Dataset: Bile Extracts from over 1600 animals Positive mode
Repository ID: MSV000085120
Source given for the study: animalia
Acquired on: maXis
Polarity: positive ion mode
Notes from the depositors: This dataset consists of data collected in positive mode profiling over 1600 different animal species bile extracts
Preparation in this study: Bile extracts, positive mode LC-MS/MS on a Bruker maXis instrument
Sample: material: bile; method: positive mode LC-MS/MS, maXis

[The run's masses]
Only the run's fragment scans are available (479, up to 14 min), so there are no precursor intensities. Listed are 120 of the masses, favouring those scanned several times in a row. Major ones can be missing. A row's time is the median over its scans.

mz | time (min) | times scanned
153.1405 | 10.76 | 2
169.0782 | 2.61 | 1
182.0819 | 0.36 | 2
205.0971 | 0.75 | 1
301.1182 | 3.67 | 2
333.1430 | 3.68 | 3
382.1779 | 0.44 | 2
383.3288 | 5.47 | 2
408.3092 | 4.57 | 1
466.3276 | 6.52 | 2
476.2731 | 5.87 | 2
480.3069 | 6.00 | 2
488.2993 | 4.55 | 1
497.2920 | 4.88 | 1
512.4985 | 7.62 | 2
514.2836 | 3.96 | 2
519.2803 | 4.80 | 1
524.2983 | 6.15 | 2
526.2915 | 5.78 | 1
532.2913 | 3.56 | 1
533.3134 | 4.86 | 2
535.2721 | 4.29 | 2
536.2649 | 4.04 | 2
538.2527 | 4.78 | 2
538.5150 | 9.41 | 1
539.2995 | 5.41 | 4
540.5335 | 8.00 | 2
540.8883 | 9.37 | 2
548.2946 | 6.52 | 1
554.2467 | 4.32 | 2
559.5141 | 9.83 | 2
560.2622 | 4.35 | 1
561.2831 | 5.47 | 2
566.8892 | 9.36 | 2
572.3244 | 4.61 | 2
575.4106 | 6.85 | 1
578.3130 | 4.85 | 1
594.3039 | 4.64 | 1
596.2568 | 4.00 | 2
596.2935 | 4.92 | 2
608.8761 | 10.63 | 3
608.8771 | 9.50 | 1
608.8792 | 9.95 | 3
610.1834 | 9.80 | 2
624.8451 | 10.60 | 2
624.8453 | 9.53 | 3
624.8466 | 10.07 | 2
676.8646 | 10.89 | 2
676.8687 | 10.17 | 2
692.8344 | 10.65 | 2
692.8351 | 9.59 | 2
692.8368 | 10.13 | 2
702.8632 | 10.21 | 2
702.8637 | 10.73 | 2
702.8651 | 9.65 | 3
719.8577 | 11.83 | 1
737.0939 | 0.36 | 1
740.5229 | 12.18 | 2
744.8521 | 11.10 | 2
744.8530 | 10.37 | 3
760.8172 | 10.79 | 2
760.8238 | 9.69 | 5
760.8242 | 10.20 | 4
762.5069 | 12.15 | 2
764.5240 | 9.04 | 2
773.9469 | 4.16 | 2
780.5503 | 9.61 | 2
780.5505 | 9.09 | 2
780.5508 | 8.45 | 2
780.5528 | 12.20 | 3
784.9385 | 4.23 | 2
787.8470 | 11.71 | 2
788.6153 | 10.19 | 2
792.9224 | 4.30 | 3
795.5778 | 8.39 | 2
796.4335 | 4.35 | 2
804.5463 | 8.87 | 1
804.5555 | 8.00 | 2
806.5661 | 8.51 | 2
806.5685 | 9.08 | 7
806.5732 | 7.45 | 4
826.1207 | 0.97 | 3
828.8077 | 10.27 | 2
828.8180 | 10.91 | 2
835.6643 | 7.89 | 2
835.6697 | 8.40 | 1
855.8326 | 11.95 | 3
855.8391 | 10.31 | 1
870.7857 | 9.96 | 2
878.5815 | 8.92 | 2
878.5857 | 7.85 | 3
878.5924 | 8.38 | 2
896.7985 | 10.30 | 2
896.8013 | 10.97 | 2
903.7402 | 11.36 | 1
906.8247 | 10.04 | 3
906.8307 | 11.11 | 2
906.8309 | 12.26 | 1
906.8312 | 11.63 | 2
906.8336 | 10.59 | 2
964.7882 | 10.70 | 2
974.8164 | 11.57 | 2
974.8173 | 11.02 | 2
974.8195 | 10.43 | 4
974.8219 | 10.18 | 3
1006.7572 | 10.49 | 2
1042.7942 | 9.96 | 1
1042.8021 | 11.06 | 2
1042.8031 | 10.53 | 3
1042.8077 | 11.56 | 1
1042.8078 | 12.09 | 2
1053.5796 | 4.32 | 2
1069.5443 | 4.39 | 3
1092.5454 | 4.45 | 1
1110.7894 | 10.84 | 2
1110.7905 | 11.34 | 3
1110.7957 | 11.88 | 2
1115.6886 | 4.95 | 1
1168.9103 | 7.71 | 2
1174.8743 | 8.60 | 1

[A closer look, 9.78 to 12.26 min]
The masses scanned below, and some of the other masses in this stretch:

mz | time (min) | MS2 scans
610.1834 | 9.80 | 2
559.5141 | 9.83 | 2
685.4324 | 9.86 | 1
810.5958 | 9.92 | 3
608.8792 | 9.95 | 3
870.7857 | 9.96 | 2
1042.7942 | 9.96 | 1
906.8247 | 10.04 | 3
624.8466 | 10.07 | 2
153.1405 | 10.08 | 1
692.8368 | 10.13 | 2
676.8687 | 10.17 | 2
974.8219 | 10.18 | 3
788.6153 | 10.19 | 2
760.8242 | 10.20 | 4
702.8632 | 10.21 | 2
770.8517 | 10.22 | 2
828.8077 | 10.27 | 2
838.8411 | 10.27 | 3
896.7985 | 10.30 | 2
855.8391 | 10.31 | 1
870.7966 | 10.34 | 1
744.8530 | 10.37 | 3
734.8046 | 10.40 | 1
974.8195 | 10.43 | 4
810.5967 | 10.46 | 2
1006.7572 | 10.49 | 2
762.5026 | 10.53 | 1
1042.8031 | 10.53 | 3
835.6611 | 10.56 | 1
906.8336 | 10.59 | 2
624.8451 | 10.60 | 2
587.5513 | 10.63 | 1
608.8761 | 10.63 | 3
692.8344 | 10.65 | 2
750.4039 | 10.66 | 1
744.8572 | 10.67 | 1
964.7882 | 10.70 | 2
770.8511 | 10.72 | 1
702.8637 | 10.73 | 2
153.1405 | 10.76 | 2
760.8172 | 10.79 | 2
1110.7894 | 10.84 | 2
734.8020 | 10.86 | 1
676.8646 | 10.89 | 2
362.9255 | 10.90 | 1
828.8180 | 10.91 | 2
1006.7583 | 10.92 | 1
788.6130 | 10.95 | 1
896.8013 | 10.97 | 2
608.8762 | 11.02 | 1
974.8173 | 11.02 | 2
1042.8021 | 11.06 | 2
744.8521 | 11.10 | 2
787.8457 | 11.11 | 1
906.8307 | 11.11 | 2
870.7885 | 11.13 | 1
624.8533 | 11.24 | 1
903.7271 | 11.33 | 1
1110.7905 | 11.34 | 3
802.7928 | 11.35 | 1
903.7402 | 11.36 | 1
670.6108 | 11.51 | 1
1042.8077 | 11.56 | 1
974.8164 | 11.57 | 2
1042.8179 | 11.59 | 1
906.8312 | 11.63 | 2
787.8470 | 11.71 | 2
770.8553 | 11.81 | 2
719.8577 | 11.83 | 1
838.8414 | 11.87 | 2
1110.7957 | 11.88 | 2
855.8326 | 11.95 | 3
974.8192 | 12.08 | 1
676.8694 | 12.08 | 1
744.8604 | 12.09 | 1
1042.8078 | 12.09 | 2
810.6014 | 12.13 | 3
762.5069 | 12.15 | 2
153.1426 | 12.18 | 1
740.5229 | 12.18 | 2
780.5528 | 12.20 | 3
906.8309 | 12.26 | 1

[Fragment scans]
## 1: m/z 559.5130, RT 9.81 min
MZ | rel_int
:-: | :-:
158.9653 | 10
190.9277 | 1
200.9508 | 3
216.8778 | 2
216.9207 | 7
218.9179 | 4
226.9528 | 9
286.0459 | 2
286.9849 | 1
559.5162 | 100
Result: Reads as inorganic or metal-containing ion.

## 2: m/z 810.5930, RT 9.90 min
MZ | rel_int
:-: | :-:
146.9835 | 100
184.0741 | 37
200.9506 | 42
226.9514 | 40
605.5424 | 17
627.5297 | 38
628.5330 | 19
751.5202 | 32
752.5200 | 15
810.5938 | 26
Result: Likely the lipid PC 38:4 (C46H84NO8P, [M+H]+).
Assigned peaks: m/z 810.5938 C46H85NO8P+ (precursor); m/z 752.5200 C42H75NO8P+ (C4H10 lost); m/z 146.9835 C4H4O4P+

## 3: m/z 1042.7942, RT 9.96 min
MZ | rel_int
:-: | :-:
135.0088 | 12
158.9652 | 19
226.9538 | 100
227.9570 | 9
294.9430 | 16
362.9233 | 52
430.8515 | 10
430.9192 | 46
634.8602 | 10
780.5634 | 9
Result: Ion formula probably C64H109NNaO8+. This ion alone may not settle the call. Much of the strong signal is not assigned to this ion.

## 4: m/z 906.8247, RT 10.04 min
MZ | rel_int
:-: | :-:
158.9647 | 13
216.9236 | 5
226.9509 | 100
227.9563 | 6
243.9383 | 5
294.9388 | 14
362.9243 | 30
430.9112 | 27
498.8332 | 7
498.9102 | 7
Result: Reads as salt cluster ion.

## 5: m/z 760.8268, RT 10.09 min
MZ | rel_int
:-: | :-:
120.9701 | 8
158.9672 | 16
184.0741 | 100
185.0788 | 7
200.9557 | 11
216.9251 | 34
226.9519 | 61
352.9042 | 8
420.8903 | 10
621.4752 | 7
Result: Likely salt cluster ion: C10H10O20ClNa12+. A better scan would help confirm this.

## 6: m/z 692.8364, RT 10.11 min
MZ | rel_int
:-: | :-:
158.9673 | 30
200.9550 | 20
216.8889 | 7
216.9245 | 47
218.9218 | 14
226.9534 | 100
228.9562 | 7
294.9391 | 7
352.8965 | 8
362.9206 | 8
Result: Reads as inorganic or metal-containing ion.

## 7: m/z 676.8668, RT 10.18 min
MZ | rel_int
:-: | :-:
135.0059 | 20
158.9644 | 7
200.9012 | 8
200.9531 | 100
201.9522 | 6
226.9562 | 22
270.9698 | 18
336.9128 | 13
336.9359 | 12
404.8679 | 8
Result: Reads as inorganic or metal-containing ion.

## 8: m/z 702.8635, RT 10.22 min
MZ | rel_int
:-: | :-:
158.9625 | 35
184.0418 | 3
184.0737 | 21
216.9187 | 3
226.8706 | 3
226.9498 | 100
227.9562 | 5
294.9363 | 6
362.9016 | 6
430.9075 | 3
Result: Reads as salt cluster ion. A better scan would help confirm this.

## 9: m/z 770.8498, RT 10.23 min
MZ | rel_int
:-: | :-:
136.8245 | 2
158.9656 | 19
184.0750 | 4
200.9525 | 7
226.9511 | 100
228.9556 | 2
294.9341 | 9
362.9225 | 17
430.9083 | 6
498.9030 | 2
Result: Reads as salt cluster ion.

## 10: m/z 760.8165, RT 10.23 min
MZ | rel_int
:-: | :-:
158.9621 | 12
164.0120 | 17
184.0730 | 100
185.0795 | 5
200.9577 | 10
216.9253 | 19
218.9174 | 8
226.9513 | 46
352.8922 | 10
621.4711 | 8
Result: Likely salt cluster ion: C10H10O20ClNa12+. A better scan would help confirm this.

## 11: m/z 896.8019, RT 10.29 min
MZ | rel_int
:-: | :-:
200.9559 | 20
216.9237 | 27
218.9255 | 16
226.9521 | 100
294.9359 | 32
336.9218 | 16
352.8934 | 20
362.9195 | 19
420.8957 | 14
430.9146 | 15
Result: Likely salt cluster ion: C12H12O24ClNa14+. A better scan would help confirm this.

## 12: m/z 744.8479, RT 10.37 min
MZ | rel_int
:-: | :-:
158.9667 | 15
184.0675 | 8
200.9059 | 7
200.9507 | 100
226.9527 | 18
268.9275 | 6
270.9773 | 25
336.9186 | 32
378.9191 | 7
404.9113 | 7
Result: Likely salt cluster ion: C9H11N2O22Na9K+.

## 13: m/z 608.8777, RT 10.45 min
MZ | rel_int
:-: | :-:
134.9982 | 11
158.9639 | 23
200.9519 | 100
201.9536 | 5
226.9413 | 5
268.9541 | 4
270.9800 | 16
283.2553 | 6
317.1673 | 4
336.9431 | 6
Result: Reads as inorganic or metal-containing ion.

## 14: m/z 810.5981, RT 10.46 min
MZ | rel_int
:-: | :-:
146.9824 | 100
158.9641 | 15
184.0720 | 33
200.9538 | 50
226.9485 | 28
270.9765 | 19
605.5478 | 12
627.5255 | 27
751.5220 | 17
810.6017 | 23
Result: The ion is C46H85NO8P+. Much of the strong signal is not assigned to this ion.

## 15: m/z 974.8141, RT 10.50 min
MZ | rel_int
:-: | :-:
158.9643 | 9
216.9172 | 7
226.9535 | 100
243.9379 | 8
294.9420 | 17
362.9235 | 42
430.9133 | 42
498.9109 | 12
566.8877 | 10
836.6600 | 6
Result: Ion formula probably C63H108NO6+. A better scan would help confirm this. Much of the strong signal is not assigned to this ion.

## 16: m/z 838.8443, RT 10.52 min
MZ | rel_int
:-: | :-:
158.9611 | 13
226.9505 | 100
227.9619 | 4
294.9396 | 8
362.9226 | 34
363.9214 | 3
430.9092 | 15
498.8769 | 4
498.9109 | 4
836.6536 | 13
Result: Reads as salt cluster ion.

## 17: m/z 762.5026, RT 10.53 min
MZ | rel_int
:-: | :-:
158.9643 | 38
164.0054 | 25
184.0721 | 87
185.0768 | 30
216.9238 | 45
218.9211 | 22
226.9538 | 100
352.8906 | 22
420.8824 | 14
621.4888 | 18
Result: Ion formula probably C41H74NNaO8P+. A better scan would help confirm this. Much of the strong signal is not assigned to this ion.

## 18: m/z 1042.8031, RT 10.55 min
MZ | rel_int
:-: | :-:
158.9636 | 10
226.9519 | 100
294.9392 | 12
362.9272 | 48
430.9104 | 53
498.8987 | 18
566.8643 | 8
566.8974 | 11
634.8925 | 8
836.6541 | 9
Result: Reads as salt cluster ion.

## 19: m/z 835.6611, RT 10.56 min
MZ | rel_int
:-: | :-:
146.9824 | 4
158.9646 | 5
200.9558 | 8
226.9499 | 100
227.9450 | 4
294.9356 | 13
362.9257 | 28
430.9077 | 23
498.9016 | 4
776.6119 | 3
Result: Ion formula probably C47H93N2NaO6P+. A better scan would help confirm this.

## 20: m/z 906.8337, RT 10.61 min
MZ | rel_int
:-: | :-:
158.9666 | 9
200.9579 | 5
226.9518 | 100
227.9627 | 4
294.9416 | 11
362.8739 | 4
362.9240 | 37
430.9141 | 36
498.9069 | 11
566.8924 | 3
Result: Likely salt cluster ion: C13H9O22F6Na12+. A better scan would help confirm this.

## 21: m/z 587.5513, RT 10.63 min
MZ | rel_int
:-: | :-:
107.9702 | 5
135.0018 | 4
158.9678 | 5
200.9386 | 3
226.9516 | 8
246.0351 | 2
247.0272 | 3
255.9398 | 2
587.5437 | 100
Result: Reads as inorganic or metal-containing ion. A better scan would help confirm this.

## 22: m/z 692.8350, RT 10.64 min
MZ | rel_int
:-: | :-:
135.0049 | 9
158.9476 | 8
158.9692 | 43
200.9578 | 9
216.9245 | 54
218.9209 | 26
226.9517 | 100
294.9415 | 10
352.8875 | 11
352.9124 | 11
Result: Reads as inorganic or metal-containing ion.

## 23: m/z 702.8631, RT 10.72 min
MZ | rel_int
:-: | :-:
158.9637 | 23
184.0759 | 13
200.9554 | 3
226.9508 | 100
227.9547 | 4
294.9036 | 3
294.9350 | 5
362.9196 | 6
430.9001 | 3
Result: Reads as salt cluster ion. A better scan would help confirm this.

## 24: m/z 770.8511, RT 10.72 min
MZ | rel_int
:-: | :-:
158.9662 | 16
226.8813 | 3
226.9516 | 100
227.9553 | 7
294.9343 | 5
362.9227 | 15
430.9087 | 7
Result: Reads as salt cluster ion.

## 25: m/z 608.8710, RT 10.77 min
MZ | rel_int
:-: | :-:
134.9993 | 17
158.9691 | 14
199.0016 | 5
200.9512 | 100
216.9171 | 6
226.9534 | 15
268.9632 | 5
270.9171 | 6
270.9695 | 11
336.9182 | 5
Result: Reads as inorganic or metal-containing ion.

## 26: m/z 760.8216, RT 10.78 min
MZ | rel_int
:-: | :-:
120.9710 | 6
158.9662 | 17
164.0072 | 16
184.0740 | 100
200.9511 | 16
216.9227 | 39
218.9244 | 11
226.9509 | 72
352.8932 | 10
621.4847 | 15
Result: Likely salt cluster ion: C10H10O20ClNa12+. A better scan would help confirm this.

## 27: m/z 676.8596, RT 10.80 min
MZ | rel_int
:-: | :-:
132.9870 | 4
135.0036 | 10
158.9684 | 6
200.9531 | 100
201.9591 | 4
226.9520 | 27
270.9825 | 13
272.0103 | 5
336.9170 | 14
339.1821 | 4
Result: Reads as inorganic or metal-containing ion.

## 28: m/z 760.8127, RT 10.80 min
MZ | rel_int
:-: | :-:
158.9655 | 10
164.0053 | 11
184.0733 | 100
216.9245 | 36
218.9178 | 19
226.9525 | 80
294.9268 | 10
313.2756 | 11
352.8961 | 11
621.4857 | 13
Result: Likely salt cluster ion: C10H10O20ClNa12+.

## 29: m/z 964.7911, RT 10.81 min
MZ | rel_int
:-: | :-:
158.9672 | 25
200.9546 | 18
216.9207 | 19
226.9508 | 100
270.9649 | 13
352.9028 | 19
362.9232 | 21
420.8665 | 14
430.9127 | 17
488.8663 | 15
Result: Likely salt cluster ion: C13H13O26ClNa15+. A better scan would help confirm this.

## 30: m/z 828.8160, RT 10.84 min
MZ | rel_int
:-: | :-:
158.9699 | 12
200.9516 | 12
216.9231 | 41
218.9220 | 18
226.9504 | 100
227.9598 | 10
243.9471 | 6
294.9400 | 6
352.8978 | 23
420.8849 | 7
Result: Likely salt cluster ion: C11H11O22ClNa13+.

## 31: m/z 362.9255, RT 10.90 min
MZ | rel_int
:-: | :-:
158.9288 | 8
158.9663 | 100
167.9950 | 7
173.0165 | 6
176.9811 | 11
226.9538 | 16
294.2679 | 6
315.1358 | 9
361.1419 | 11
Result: Reads as salt cluster ion.

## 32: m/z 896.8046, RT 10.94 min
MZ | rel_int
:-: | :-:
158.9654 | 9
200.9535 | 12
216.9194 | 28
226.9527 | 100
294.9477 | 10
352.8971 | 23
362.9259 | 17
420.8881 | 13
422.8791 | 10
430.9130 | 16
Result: Likely salt cluster ion: C11H13N2O26Na10K2+.

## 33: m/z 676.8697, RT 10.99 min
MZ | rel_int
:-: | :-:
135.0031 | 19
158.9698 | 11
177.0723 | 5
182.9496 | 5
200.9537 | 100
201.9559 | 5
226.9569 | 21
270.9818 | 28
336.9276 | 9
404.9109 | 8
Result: Reads as inorganic or metal-containing ion.

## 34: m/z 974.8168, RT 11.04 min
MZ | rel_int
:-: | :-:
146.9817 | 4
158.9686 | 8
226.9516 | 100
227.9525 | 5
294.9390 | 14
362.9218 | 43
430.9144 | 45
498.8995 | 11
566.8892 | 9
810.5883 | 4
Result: Reads as salt cluster ion.

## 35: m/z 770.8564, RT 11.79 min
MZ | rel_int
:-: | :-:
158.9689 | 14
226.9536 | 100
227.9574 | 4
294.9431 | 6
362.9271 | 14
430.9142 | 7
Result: Reads as salt cluster ion.

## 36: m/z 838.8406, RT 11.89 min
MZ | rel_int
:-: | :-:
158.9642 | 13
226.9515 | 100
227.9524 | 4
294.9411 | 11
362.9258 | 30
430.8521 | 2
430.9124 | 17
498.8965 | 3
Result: Reads as salt cluster ion.

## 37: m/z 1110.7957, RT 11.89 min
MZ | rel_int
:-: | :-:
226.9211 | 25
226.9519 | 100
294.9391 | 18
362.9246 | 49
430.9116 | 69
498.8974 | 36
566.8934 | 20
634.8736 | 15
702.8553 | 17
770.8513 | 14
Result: Likely salt cluster ion: C16H12O28F6Na15+.

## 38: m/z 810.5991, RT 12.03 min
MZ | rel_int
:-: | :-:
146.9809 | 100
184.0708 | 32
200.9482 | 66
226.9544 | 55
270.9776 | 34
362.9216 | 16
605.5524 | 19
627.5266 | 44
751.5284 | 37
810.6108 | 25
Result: Ion formula probably C46H85NO8P+.

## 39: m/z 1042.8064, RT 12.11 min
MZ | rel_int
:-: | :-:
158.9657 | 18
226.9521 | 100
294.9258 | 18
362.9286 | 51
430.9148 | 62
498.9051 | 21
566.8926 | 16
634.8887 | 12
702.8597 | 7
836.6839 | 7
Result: Reads as salt cluster ion.

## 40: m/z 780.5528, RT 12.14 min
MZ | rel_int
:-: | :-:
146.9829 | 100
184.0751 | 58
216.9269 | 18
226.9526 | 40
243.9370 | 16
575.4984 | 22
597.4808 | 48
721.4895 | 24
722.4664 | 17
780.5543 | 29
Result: Ion formula probably C42H80NNaO8P+.

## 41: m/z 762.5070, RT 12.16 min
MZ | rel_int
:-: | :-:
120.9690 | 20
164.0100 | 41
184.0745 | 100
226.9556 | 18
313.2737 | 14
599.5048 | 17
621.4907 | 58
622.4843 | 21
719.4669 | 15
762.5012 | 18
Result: Ion formula probably C41H74NNaO8P+. Likely class: Glycerophospholipids. A better scan would help confirm this.
Assigned peaks: m/z 762.5012 C41H74NNaO8P+ (precursor); m/z 719.4669 C39H69NaO8P+ (C2H5N lost); m/z 313.2737 C19H37O3+; m/z 120.9690 C2H2O4P+

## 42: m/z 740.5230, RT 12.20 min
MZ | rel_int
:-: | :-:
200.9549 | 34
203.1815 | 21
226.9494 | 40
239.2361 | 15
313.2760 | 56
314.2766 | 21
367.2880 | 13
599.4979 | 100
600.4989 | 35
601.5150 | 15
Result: Likely formula C41H74NO8P ([M+H]+, ion C41H75NO8P+). Likely class: Glycerophospholipids.
Assigned peaks: m/z 313.2760 C19H37O3+; m/z 239.2361 C16H31O+; m/z 203.1815 C15H23+

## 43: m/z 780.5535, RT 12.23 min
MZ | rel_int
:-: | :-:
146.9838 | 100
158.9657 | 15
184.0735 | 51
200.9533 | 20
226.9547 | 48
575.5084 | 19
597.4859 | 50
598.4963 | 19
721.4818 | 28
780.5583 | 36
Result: Ion formula probably C42H80NNaO8P+. Likely class: Glycerophospholipids.
Assigned peaks: m/z 780.5583 C42H80NNaO8P+ (precursor); m/z 721.4818 C39H71NaO8P+ (C3H9N lost); m/z 575.5084 C37H67O4+; m/z 146.9838 C4H4O4P+

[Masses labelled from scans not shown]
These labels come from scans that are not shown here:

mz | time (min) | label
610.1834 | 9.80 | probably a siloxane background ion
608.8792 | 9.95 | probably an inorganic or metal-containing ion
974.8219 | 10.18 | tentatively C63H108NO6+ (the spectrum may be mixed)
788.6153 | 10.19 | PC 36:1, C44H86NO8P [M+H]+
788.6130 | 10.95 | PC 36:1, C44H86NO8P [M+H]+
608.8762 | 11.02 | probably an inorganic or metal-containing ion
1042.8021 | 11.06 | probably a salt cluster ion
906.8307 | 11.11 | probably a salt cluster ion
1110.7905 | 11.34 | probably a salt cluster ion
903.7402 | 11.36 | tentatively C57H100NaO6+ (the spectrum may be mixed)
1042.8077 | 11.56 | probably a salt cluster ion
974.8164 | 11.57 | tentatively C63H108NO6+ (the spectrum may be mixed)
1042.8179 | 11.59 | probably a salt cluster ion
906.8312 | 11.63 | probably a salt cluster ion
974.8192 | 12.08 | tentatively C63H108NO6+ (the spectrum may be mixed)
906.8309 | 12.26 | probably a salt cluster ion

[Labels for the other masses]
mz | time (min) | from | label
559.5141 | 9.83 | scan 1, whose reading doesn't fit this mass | unknown
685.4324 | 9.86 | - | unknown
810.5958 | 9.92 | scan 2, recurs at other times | likely PC 38:4, C46H84NO8P [M+H]+ (perhaps background, or a peak's tail)
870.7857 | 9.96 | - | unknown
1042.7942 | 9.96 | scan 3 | tentatively C64H109NNaO8+ (the spectrum may be mixed)
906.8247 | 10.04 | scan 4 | probably a salt cluster ion
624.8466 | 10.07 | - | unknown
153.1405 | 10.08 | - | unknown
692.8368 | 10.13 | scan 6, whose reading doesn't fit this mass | unknown
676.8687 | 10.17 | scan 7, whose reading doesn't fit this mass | unknown
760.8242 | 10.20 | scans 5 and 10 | probably a salt cluster ion
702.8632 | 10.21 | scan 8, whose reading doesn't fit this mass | unknown
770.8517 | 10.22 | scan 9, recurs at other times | probably a salt cluster ion (perhaps background, or a peak's tail)
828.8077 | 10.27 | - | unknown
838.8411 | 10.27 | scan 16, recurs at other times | probably a salt cluster ion (perhaps background, or a peak's tail)
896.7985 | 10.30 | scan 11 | probably a salt cluster ion
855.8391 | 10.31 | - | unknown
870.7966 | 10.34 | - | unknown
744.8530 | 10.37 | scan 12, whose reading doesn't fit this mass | unknown
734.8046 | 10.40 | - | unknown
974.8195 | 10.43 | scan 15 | tentatively C63H108NO6+ (the spectrum may be mixed)
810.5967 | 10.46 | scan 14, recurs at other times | probably C46H85NO8P+ (the spectrum may be mixed) (perhaps background, or a peak's tail)
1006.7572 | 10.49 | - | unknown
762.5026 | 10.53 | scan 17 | tentatively C41H74NNaO8P+ (the spectrum may be mixed)
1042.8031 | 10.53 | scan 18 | probably a salt cluster ion
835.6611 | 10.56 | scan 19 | tentatively C47H93N2NaO6P+
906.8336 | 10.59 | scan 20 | probably a salt cluster ion
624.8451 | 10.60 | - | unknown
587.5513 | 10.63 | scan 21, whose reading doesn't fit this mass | unknown
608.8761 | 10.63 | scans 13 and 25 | probably an inorganic or metal-containing ion
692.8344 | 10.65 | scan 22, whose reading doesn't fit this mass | unknown
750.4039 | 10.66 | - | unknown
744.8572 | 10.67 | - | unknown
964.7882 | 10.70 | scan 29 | probably a salt cluster ion
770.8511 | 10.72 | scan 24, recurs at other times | probably a salt cluster ion (perhaps background, or a peak's tail)
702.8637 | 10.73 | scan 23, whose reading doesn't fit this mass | unknown
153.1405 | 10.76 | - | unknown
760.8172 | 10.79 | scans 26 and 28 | probably a salt cluster ion
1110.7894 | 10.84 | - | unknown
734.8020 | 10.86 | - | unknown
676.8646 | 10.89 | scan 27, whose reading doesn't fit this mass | unknown
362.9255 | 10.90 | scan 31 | probably a salt cluster ion
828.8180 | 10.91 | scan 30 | probably a salt cluster ion
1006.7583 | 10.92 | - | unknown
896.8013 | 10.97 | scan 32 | probably a salt cluster ion
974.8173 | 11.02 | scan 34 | probably a salt cluster ion
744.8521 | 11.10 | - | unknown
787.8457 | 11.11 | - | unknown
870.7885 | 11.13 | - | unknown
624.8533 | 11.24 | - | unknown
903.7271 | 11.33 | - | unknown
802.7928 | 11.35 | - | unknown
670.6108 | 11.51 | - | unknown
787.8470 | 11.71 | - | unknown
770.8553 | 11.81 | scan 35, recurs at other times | probably a salt cluster ion (perhaps background, or a peak's tail)
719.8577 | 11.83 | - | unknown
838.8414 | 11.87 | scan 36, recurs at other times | probably a salt cluster ion (perhaps background, or a peak's tail)
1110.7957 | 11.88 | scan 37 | probably a salt cluster ion
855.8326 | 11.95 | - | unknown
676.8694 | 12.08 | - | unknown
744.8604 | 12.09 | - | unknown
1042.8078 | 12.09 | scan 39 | probably a salt cluster ion
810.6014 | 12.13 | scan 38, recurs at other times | tentatively C46H85NO8P+ (perhaps background, or a peak's tail)
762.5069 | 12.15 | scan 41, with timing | probably [M+Na]+ of the molecule that gives 740.5229 (C41H74NO8P)
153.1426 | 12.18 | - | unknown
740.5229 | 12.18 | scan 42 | probably C41H74NO8P [M+H]+
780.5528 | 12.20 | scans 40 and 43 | tentatively C42H80NNaO8P+

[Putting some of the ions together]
- At 12.18 min, 2 masses probably come from one molecule, C41H74NO8P: 740.5229 [M+H]+ and 762.5069 [M+Na]+.